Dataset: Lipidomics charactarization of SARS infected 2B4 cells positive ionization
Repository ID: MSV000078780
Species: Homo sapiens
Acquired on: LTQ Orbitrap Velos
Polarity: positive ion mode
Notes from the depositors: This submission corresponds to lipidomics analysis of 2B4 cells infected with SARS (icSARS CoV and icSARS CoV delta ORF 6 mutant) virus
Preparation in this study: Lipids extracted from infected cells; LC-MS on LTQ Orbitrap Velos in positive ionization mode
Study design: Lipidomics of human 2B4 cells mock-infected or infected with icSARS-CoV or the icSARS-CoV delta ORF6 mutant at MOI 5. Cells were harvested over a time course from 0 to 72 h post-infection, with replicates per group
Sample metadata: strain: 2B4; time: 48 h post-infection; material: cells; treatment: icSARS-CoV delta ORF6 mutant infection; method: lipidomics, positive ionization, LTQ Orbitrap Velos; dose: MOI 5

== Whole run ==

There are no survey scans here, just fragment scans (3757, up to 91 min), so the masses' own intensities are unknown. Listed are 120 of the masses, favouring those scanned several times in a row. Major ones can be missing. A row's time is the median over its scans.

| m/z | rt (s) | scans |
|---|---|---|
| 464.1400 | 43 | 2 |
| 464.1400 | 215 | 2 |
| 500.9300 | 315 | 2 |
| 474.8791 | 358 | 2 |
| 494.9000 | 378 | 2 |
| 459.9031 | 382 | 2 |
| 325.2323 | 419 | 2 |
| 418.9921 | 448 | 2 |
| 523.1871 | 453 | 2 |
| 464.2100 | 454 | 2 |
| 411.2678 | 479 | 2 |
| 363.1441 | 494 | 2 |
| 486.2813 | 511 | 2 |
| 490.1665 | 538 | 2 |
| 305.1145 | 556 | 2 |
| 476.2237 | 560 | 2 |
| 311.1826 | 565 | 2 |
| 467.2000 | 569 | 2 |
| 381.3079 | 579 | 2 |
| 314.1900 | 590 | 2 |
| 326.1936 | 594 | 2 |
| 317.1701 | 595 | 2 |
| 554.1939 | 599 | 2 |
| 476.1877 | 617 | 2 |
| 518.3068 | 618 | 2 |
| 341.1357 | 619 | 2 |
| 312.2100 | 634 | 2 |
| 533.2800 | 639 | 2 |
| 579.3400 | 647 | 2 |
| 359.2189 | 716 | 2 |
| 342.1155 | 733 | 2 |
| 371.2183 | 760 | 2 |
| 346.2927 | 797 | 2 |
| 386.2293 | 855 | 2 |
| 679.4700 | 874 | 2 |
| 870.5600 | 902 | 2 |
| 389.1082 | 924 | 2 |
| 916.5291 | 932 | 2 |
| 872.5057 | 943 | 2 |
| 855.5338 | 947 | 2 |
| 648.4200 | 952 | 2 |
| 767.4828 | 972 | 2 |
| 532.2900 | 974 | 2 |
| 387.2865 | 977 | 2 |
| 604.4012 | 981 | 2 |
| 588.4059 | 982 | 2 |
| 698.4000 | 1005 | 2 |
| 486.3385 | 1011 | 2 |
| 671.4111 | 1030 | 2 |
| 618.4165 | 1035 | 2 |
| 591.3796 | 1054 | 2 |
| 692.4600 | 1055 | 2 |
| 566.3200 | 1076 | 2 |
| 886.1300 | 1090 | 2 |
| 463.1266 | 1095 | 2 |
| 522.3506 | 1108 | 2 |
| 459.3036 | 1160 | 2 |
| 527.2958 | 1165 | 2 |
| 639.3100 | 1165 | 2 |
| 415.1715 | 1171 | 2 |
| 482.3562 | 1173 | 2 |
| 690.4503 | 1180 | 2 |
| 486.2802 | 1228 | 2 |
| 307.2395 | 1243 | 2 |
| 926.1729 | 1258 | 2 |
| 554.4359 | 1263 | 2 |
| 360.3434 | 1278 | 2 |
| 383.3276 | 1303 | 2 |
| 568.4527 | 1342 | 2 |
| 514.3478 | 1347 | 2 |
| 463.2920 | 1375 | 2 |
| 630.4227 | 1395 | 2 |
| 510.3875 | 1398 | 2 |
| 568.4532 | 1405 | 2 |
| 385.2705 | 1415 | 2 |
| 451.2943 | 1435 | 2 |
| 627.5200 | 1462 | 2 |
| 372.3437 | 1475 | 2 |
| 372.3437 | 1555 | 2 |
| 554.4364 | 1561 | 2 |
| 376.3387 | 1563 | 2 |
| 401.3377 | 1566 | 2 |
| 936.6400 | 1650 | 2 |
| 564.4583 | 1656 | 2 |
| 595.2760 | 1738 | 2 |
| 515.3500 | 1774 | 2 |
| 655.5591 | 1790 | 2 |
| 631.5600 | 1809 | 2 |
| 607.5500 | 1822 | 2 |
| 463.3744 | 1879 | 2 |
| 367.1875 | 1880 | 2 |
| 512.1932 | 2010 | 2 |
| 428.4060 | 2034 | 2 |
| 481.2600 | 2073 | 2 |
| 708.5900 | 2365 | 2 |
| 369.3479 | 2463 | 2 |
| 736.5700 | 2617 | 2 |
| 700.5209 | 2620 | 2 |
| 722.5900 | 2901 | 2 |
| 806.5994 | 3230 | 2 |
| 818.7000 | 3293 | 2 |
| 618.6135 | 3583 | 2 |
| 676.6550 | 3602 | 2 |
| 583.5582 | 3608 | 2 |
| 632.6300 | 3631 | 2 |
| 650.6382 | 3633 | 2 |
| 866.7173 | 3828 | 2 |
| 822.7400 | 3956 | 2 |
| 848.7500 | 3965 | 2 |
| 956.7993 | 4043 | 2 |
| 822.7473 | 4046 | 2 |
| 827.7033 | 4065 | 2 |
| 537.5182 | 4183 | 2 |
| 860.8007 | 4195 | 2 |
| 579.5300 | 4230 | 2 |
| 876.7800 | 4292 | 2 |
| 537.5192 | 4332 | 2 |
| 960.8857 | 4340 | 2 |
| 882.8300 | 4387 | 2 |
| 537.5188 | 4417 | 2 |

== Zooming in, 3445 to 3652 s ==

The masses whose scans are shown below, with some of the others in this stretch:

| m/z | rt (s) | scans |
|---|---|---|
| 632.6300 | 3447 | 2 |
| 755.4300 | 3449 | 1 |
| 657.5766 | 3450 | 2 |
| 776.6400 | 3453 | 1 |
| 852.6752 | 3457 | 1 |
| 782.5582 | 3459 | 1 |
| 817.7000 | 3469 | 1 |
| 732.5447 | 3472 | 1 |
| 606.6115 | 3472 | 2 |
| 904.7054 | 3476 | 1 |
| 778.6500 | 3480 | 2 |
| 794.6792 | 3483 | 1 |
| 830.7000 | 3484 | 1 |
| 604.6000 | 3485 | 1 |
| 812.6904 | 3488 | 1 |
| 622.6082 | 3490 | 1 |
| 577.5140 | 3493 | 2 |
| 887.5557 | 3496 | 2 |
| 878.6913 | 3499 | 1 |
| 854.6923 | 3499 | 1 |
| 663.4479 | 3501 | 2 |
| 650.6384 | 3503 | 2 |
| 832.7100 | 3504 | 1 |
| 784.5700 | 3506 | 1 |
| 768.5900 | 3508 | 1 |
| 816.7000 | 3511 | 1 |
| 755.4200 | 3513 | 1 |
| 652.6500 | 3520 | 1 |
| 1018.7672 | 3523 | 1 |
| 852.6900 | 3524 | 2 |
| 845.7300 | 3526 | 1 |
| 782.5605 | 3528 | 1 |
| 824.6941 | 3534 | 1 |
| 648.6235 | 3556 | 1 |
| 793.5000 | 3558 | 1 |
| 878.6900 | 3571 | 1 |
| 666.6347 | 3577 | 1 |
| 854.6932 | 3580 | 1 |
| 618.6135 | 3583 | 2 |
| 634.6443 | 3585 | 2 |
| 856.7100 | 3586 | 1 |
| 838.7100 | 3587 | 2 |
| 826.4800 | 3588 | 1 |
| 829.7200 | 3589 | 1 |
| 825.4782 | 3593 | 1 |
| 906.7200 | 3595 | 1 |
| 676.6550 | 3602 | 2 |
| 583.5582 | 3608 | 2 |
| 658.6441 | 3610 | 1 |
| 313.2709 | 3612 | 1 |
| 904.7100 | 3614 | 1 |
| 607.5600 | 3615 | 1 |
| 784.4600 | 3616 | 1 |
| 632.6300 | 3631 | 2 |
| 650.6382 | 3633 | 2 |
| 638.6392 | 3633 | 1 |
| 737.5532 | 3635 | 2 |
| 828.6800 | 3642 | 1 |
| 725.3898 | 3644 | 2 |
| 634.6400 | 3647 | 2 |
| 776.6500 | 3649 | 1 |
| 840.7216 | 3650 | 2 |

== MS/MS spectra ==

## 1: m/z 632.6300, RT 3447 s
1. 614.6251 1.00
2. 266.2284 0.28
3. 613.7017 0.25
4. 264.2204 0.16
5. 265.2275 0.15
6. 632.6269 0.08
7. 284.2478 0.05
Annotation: Ion formula probably C42H82NO2+. A better scan would help confirm this.

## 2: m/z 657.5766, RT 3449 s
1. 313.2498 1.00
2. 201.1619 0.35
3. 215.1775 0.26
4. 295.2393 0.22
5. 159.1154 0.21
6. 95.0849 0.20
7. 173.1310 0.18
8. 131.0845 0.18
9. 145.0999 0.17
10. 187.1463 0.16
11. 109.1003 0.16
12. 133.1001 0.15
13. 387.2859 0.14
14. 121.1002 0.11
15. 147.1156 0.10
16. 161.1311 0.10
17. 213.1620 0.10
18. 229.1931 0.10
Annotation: The ion is C43H77O4+. Confidence 1.00. Likely class: Glycerolipids.
Assigned peaks: 95.0849 C7H11+; 109.1003 C8H13+; 121.1002 C9H13+; 131.0845 C10H11+; 133.1001 C10H13+; 145.0999 C11H13+; 147.1156 C11H15+; 159.1154 C12H15+; 161.1311 C12H17+; 173.1310 C13H17+; 187.1463 C14H19+; 201.1619 C15H21+; 213.1620 C16H21+; 215.1775 C16H23+; 229.1931 C17H25+; 295.2393 C22H31+; 313.2498 C22H33O+; 387.2859 C25H39O3+

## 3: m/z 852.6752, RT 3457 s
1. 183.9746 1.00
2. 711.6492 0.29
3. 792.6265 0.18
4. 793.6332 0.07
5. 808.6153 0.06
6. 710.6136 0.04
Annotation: Ion formula probably C50H95NO7P+. A better scan would help confirm this. Confidence 0.81.
Assigned peaks: 710.6136 C43H85NO4P+ loss of C7H10O3; 808.6153 C47H87NO7P+ loss of C3H8

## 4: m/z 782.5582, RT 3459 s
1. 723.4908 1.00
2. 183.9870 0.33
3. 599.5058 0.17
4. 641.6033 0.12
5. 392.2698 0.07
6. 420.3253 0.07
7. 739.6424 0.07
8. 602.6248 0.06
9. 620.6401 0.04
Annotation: Tentatively the lipid PC 34:1 (C42H82NO8P, [M+Na]+). A better scan would help confirm this. Confidence 0.64.
Assigned peaks: 641.6033 C40H81O5+ loss of C2HNNaO3P; 723.4908 C39H73NaO8P+ loss of C3H9N

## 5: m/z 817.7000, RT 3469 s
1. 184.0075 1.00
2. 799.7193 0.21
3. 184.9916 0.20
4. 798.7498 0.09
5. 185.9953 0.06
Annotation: Ion formula probably C47H96N2O6P+. The selected precursor is its M+2 isotope peak.

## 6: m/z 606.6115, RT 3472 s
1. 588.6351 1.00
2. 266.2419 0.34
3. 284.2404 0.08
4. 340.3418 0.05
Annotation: The ion is C40H80NO2+. A better scan would help confirm this. Some main peaks are unassigned, so the spectrum may be mixed.

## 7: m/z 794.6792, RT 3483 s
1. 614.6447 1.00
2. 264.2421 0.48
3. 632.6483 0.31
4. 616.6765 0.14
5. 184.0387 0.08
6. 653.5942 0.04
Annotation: Ion formula probably C48H92NO7+. A better scan would help confirm this.

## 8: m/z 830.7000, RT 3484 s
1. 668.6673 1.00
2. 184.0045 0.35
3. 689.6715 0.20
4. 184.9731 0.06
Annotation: Tentatively the lipid HexCer 42:0;O3 (C48H95NO9, [M+H]+). A better scan would help confirm this. Confidence 0.58.
Assigned peaks: 668.6673 C46H86NO+

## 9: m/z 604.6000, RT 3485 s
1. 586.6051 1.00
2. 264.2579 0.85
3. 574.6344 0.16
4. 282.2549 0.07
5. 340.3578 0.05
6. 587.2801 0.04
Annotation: Ion formula probably C40H78NO2+. A better scan would help confirm this. Some main peaks are unassigned, so the spectrum may be mixed.

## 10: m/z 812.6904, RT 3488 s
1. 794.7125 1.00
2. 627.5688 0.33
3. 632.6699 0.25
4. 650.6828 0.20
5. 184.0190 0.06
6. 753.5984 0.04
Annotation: Ion formula probably C48H94NO8+. Some main peaks are unassigned, so the spectrum may be mixed.

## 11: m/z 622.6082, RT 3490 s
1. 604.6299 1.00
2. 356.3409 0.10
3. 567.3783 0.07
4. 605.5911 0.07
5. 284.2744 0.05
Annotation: The ion is C40H80NO3+. A better scan would help confirm this.

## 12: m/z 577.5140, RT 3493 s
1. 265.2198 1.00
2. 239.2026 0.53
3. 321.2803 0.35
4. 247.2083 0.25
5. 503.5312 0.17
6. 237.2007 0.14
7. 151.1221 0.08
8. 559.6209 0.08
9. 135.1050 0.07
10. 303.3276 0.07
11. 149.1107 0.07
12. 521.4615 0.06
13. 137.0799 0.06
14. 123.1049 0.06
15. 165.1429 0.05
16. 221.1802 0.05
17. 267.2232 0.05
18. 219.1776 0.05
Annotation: The ion is C37H69O4+. A better scan would help confirm this.

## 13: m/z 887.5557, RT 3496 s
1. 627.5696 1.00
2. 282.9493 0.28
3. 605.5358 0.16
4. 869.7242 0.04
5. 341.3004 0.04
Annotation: The ion is C45H85NaO13P+. A better scan would help confirm this.

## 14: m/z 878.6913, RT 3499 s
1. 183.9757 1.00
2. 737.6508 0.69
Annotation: Ion formula probably C52H97NO7P+. A better scan would help confirm this. Confidence 0.70.
Assigned peaks: 737.6508 C46H90O4P+ loss of C6H7NO3

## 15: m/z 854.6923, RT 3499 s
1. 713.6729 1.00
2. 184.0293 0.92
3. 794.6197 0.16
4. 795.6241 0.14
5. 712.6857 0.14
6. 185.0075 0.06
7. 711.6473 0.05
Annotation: Ion C50H97NO7P+, likely [M+H]+ of C50H96NO7P; structure open. A better scan would help confirm this. Confidence 0.79.
Assigned peaks: 713.6729 C48H89O3+ loss of C2H8NO4P

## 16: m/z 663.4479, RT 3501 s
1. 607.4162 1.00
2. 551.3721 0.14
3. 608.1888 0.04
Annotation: The ion is C42H64O4P+. A better scan would help confirm this. Some main peaks are unassigned, so the spectrum may be mixed.

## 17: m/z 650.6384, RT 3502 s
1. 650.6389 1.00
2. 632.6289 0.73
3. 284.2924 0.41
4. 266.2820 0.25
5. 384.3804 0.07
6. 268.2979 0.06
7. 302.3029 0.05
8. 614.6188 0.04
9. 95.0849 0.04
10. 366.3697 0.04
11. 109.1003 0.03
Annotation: Tentatively the lipid Cer 42:1;O2 (C42H83NO3, [M+H]+). Confidence 0.51.
Assigned peaks: 95.0849 C7H11+; 109.1003 C8H13+; 266.2820 C18H36N+; 268.2979 C18H38N+; 284.2924 C18H38NO+; 302.3029 C18H40NO2+; 366.3697 C24H48NO+; 384.3804 C24H50NO2+; 614.6188 C42H80NO+ loss of 2 H2O; 632.6289 C42H82NO2+ loss of H2O; 650.6389 C42H84NO3+ precursor

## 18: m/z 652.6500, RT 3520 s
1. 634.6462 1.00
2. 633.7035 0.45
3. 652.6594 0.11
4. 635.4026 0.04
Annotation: Likely inorganic or metal-containing ion. A better scan would help confirm this. Confidence 0.78.

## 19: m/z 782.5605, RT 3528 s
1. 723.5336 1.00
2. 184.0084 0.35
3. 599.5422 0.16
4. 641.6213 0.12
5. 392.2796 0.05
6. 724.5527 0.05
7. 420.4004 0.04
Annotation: Ion formula probably C42H82NNaO8P+.

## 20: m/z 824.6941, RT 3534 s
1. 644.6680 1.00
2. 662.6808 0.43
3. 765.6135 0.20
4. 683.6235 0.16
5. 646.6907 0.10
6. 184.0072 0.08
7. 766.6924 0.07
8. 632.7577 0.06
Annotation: Tentatively the lipid HexCer 43:2;O2 (C49H93NO8, [M+H]+). A better scan would help confirm this. Confidence 0.51.
Assigned peaks: 184.0072 C3H6NO8+; 644.6680 C44H86NO+ loss of C5H8O7

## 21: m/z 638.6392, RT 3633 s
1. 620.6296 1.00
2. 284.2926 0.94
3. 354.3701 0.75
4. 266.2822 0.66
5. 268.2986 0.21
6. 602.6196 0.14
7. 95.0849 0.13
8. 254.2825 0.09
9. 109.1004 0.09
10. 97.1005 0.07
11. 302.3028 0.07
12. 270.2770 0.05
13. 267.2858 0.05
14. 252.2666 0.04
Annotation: Probably Cer 41:0;O2, C41H83NO3, as [M+H]+. Confidence 0.81.
Assigned peaks: 95.0849 C7H11+; 97.1005 C7H13+; 109.1004 C8H13+; 252.2666 C17H34N+; 254.2825 C17H36N+; 266.2822 C18H36N+; 268.2986 C18H38N+; 270.2770 C17H36NO+; 284.2926 C18H38NO+; 302.3028 C18H40NO2+; 354.3701 C23H48NO+; 602.6196 C41H80NO+ loss of 2 H2O; 620.6296 C41H82NO2+ loss of H2O

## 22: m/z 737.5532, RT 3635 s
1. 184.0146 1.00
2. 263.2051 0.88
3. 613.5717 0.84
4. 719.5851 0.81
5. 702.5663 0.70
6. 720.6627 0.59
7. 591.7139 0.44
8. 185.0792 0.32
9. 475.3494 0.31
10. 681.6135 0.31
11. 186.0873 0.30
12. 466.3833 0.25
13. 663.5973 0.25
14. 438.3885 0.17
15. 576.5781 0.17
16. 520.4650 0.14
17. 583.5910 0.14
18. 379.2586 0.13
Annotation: Ion formula probably C42H78N2O6P+. A better scan would help confirm this.

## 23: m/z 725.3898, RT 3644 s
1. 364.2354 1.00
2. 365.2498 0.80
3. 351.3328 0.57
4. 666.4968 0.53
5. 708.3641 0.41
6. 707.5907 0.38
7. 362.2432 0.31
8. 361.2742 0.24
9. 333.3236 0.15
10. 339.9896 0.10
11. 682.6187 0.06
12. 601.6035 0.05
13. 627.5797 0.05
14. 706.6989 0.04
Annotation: Neutral losses: NH3 to 708.3641. Candidate ion formulas, none certain: C35H57N4O12+ 0.25.

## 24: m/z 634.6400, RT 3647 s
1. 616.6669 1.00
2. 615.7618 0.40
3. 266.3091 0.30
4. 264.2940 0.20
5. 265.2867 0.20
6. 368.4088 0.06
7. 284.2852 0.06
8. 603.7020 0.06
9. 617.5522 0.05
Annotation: Likely inorganic or metal-containing ion. A better scan would help confirm this. Confidence 0.73.

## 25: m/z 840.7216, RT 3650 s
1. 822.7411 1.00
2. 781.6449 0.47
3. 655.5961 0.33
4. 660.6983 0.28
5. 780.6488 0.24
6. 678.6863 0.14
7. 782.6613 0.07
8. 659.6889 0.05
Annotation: Ion formula probably C50H98NO8+.

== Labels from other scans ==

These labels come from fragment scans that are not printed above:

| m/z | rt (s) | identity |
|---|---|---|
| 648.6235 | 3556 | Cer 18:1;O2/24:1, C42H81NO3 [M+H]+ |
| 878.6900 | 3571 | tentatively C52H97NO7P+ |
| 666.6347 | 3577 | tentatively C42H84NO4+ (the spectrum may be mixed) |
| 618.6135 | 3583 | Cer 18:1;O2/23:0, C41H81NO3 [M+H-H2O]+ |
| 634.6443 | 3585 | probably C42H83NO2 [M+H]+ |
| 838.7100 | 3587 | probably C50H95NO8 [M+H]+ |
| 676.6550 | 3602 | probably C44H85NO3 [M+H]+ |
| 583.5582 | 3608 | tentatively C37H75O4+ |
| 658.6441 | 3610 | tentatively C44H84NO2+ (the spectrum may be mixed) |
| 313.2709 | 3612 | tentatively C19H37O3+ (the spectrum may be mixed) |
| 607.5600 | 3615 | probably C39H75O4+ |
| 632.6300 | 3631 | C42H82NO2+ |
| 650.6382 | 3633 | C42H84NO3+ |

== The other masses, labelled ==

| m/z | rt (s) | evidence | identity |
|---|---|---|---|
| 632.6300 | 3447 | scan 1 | tentatively C42H82NO2+ |
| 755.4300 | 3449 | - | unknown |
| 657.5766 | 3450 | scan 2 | C43H77O4+ |
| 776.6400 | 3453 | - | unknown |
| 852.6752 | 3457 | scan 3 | tentatively C50H95NO7P+ |
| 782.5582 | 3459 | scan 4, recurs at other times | tentatively PC 34:1, C42H82NO8P [M+Na]+ (perhaps background, or a peak's tail) |
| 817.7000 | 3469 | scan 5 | perhaps an isotope peak of C47H96N2O6P+ |
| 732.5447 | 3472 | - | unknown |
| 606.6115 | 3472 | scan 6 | probably C40H80NO2+ (the spectrum may be mixed) |
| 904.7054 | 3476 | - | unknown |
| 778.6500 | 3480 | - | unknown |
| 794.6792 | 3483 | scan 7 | tentatively C48H92NO7+ |
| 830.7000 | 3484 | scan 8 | tentatively HexCer 42:0;O3, C48H95NO9 [M+H]+ |
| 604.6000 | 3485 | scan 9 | tentatively C40H78NO2+ (the spectrum may be mixed) |
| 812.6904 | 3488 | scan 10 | tentatively C48H94NO8+ (the spectrum may be mixed) |
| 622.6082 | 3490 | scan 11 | probably C40H80NO3+ |
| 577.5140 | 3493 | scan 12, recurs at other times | probably C37H69O4+ (perhaps background, or a peak's tail) |
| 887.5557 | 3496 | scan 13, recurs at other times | probably C45H85NaO13P+ (perhaps background, or a peak's tail) |
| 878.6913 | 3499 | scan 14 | tentatively C52H97NO7P+ |
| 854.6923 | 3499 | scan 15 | probably C50H96NO7P [M+H]+ |
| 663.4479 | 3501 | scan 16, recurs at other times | probably C42H64O4P+ (the spectrum may be mixed) (perhaps background, or a peak's tail) |
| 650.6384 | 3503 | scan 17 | tentatively Cer 42:1;O2, C42H83NO3 [M+H]+ |
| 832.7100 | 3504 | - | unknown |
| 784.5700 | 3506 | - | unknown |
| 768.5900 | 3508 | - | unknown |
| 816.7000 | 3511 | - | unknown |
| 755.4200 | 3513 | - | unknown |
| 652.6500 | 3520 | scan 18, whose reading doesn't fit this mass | unknown |
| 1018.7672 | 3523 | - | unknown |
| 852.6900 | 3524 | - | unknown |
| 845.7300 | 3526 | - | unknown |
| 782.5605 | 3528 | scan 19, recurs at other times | tentatively C42H82NNaO8P+ (perhaps background, or a peak's tail) |
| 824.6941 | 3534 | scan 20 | tentatively HexCer 43:2;O2, C49H93NO8 [M+H]+ |
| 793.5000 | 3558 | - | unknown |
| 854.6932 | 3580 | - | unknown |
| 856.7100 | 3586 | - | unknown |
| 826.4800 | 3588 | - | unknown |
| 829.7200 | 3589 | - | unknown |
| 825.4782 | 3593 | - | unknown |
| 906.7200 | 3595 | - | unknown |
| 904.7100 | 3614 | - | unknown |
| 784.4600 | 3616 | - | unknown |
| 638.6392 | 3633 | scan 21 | likely Cer 41:0;O2, C41H83NO3 [M+H]+ |
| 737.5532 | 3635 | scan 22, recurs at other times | tentatively C42H78N2O6P+ (perhaps background, or a peak's tail) |
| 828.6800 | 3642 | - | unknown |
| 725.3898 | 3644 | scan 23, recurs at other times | unknown (perhaps background, or a peak's tail) |
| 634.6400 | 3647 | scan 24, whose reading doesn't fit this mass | unknown |
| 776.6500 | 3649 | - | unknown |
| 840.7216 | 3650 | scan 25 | tentatively C50H98NO8+ |